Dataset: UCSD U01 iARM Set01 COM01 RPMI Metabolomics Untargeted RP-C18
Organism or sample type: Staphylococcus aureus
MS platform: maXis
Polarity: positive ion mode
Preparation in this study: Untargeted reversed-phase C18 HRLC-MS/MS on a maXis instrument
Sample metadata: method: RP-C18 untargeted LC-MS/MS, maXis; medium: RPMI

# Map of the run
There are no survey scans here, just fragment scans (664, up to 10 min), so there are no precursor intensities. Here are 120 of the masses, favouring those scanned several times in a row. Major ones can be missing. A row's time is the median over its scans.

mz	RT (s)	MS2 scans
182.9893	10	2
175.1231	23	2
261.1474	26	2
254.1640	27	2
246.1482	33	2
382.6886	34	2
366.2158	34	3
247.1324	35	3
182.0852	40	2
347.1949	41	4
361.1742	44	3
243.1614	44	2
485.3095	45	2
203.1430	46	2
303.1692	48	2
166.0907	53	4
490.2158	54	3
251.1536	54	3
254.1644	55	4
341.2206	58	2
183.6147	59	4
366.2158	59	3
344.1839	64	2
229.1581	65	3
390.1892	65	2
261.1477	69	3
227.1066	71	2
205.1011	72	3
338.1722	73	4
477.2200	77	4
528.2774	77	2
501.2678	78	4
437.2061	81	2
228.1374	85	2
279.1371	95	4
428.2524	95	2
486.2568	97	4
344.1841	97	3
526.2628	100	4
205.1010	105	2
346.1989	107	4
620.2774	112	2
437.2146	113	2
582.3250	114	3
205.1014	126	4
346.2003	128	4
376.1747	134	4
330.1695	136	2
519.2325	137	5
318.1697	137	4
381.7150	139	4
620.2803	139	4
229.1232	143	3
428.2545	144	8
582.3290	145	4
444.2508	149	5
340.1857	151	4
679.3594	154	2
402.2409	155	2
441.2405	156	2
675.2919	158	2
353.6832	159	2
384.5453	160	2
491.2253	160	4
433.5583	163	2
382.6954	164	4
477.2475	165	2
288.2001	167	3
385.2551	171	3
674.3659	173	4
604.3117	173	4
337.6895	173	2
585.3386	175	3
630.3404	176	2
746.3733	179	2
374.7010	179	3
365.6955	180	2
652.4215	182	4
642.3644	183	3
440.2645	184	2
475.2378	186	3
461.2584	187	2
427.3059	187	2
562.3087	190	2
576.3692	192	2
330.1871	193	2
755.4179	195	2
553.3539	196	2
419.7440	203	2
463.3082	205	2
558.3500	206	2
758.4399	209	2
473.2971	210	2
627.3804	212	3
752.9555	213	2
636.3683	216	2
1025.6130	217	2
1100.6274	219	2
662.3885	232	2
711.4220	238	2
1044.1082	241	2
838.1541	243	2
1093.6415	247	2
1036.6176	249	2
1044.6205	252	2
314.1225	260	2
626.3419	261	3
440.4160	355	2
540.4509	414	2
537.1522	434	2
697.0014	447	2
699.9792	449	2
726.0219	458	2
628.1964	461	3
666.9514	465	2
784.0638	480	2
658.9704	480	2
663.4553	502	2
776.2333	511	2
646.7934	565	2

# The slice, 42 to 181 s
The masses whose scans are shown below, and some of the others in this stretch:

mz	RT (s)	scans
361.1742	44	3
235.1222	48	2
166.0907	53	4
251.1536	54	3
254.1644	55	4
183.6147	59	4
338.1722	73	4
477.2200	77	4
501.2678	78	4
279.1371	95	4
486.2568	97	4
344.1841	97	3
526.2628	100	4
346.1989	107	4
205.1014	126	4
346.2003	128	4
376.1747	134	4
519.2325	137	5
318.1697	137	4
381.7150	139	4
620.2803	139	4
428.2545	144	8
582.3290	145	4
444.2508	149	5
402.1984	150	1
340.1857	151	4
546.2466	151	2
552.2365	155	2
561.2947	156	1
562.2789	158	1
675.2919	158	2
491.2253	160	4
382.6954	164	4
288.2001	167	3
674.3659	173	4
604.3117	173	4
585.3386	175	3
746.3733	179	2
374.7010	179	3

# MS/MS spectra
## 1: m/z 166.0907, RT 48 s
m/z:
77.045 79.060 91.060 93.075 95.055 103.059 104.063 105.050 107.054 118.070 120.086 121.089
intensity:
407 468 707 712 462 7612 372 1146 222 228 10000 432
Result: Neutral losses: CH2O2 to 120.086. Formula candidates: C6H16NO2S+, score 0.50. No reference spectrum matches.

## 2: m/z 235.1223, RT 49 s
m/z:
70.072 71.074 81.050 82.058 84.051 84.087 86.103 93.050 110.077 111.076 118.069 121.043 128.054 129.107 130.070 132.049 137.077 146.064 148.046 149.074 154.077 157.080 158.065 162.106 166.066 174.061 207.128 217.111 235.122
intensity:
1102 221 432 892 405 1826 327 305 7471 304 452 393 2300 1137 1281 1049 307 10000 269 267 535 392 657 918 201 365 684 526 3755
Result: Ion formula probably C11H15N4O2+. This spectrum alone may not be enough to confirm it. Much of the strong signal is not assigned to this ion.

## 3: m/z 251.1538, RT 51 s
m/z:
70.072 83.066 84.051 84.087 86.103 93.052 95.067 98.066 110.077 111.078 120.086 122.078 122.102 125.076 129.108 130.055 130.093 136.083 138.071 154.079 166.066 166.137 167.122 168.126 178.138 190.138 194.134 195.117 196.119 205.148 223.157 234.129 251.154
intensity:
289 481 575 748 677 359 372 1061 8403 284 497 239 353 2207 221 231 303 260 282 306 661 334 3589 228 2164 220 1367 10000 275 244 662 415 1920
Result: Ion formula probably C12H19N4O2+. A better scan would help confirm this. Much of the strong signal is not assigned to this ion.

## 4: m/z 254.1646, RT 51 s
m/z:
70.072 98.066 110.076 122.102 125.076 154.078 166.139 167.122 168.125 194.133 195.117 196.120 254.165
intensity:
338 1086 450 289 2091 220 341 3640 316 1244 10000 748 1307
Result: The ion is C11H20N5O2+. A better scan would help confirm this. Much of the strong signal is not assigned to this ion.

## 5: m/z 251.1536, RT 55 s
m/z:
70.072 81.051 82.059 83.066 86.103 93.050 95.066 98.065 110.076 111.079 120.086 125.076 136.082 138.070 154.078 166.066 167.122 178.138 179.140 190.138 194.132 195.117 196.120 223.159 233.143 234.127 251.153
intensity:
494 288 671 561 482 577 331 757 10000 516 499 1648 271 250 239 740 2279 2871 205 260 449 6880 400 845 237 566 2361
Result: Ion formula probably C12H19N4O2+. A better scan would help confirm this. Much of the strong signal is not assigned to this ion.

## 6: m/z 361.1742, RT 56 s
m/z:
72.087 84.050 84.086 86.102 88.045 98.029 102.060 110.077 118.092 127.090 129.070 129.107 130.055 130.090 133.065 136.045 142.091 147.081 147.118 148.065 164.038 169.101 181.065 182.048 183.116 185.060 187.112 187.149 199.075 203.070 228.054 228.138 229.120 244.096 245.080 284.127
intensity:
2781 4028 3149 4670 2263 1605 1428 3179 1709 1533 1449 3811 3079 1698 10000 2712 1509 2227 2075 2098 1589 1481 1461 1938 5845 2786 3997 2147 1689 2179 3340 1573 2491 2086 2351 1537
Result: Ion C14H25N4O7+, likely [M+H]+ of C14H24N4O7; structure open. A better scan would help confirm this. Estimated probability 0.82.
Peak formulas, by exact mass:
  129.070: C10H9+
  133.065: C9H9O+
  147.081: C10H11O+
  147.118: C11H15+
  185.060: C12H9O2+
  203.070: C12H11O3+
  229.120: C10H17N2O4+ (C4H8N2O3 lost)
  284.127: C12H18N3O5+ (C2H7NO2 lost)
Ranked candidates for C14H24N4O7 [M+H]+:
  38% Val-Asn-Glu, CC(C)C(N)C(=O)NC(CC(N)=O)C(=O)NC(CCC(=O)O)C(=O)O
  62% none of these

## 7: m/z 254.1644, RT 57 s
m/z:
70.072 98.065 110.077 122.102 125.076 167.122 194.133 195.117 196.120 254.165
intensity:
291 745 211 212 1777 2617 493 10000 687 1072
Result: Ion formula probably C11H20N5O2+. A better scan would help confirm this. Much of the strong signal is not assigned to this ion.

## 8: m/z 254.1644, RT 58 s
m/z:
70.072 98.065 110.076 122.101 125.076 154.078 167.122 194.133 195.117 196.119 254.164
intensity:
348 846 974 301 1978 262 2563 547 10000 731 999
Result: Ion formula probably C11H20N5O2+. A better scan would help confirm this. Much of the strong signal is not assigned to this ion.

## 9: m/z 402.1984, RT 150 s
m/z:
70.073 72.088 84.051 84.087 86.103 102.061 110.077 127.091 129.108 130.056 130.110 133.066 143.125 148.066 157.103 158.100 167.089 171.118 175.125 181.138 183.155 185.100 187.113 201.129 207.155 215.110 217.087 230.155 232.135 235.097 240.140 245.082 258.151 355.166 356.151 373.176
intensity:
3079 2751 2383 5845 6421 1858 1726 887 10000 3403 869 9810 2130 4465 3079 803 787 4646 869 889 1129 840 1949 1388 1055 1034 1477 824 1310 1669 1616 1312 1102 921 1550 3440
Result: Ion formula probably C22H29ClN3O2+. Much of the strong signal is not assigned to this ion.

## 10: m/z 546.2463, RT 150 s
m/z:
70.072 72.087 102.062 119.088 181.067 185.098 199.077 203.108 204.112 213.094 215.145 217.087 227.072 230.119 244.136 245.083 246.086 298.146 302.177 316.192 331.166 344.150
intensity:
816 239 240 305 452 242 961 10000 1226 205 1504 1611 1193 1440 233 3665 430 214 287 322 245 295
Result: Ion C22H36N5O11+, likely [M+H]+ of C22H35N5O11; structure open. Estimated probability 0.90.
Peak formulas, by exact mass:
  181.067: C13H9O+
  199.077: C13H11O2+
  203.108: C13H15O2+
  215.145: C15H19O+
  217.087: C13H13O3+
  227.072: C14H11O3+
  230.119: C14H16NO2+
Ranked candidates for C22H35N5O11 [M+H]+:
  13% CC(C)C(NC(=O)C(CCC(=O)O)NC(=O)C(N)CC(=O)O)C(=O)N1CCCC1C(=O)NC(CO)C(=O)O (in silico)
  4% CC(C)C(NC(=O)C(CC(=O)O)NC(=O)C(N)CCC(=O)O)C(=O)N1CCCC1C(=O)NC(CO)C(=O)O (in silico)
  83% none of these

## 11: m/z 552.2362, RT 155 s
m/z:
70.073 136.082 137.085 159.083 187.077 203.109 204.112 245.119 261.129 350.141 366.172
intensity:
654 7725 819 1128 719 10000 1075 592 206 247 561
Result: Ion formula probably C24H34N5O10+. A better scan would help confirm this. Estimated probability 0.59.
Peak formulas, by exact mass:
  187.077: C12H11O2+
  203.109: C13H15O2+
  245.119: C15H17O3+
Ranked candidates for C24H33N5O10 [M+H]+:
  29% CC(NC(=O)C(N)CC(=O)O)C(=O)NC(Cc1ccc(O)cc1)C(=O)N1CCCC1C(=O)NC(CO)C(=O)O
  71% none of these

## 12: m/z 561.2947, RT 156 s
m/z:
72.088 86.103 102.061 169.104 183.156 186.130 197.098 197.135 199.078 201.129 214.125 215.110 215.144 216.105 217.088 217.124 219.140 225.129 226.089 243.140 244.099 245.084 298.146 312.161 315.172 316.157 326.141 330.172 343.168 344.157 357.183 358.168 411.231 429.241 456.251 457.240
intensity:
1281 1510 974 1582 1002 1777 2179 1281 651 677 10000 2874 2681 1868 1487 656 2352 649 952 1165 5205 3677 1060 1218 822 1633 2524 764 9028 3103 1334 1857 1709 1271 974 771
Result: Ion C23H41N6O10+, likely [M+H]+ of C23H40N6O10; structure open. A better scan would help confirm this. Estimated probability 0.78.
Peak formulas, by exact mass:
  186.130: C13H16N+
  201.129: C14H17O+
  214.125: C14H16NO+
  215.144: C15H19O+
  217.124: C14H17O2+
  219.140: C14H19O2+
  244.099: C14H14NO3+
  298.146: C18H20NO3+
  357.183: C20H25N2O4+
  411.231: C17H35N2O9+ (C6H6N4O lost)
  429.241: C17H37N2O10+ (C6H4N4 lost)
  456.251: C18H38N3O10+ (C5H3N3 lost)
  457.240: C19H33N6O7+ (C4H8O3 lost)

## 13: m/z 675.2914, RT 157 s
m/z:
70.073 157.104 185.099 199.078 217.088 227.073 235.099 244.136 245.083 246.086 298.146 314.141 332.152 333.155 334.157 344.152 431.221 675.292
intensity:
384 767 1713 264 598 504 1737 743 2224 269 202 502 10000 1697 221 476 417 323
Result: Ion formula probably C27H43N6O14+. A better scan would help confirm this. Estimated probability 0.69.
Peak formulas, by exact mass:
  244.136: C15H18NO2+
  675.292: C27H43N6O14+ (precursor)

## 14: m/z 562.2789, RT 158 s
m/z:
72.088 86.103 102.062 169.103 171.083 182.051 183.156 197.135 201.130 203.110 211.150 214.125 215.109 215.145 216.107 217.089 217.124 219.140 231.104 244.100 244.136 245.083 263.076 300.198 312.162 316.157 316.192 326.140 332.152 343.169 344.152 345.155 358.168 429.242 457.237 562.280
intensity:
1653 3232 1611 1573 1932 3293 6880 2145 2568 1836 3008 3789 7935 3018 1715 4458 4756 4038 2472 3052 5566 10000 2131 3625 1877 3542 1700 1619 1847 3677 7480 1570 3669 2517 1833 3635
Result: Ion C23H40N5O11+, likely [M+H]+ of C23H39N5O11; structure open. A better scan would help confirm this. Estimated probability 0.70.
Peak formulas, by exact mass:
  169.103: C13H13+
  197.135: C15H17+
  211.150: C16H19+
  214.125: C14H16NO+
  215.109: C14H15O2+
  215.145: C15H19O+
  217.124: C14H17O2+
  219.140: C14H19O2+
  244.136: C15H18NO2+
  300.198: C19H26NO2+
  316.192: C19H26NO3+
  332.152: C11H26NO10+
  343.169: C12H27N2O9+
  344.152: C12H26NO10+
  429.242: C17H37N2O10+ (C6H3N3O lost)
  457.237: C18H37N2O11+ (C5H3N3 lost)

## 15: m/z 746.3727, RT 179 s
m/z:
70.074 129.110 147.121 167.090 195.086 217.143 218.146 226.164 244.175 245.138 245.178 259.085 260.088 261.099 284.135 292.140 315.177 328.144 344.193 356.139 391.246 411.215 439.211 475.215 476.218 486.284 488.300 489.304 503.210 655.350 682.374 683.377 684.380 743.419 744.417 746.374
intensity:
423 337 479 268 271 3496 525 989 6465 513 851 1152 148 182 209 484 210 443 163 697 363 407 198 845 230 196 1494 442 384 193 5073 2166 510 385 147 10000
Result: No formula scored well. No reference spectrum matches.

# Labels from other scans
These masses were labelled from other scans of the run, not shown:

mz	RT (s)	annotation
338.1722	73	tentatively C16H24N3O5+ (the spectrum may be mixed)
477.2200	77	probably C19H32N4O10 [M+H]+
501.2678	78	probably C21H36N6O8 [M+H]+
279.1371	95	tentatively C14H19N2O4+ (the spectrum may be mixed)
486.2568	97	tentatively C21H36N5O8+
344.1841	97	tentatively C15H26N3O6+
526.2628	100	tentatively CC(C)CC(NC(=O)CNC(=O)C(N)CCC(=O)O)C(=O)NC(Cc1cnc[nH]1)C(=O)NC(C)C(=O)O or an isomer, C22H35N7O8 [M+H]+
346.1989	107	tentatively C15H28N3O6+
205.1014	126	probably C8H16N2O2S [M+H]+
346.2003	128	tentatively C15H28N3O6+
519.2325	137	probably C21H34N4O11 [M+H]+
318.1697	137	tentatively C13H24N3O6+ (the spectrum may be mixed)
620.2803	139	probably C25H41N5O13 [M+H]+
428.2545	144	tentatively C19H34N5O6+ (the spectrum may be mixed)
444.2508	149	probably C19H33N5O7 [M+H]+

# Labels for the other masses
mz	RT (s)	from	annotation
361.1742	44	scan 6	probably C14H24N4O7 [M+H]+
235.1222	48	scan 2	tentatively C11H15N4O2+ (the spectrum may be mixed)
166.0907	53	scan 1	unlabelled
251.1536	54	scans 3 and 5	tentatively C12H19N4O2+ (the spectrum may be mixed)
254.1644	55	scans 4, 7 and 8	probably C11H20N5O2+ (the spectrum may be mixed)
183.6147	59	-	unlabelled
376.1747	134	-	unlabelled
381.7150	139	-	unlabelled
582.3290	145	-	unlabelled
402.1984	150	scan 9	tentatively C22H29ClN3O2+ (the spectrum may be mixed)
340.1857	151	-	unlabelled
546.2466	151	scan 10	probably C22H35N5O11 [M+H]+
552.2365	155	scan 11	tentatively C24H34N5O10+
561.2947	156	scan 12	probably C23H40N6O10 [M+H]+
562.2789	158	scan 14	probably C23H39N5O11 [M+H]+
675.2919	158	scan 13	tentatively C27H43N6O14+
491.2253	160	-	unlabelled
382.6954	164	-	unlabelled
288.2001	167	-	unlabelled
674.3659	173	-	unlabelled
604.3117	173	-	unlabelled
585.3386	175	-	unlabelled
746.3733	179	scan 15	unlabelled
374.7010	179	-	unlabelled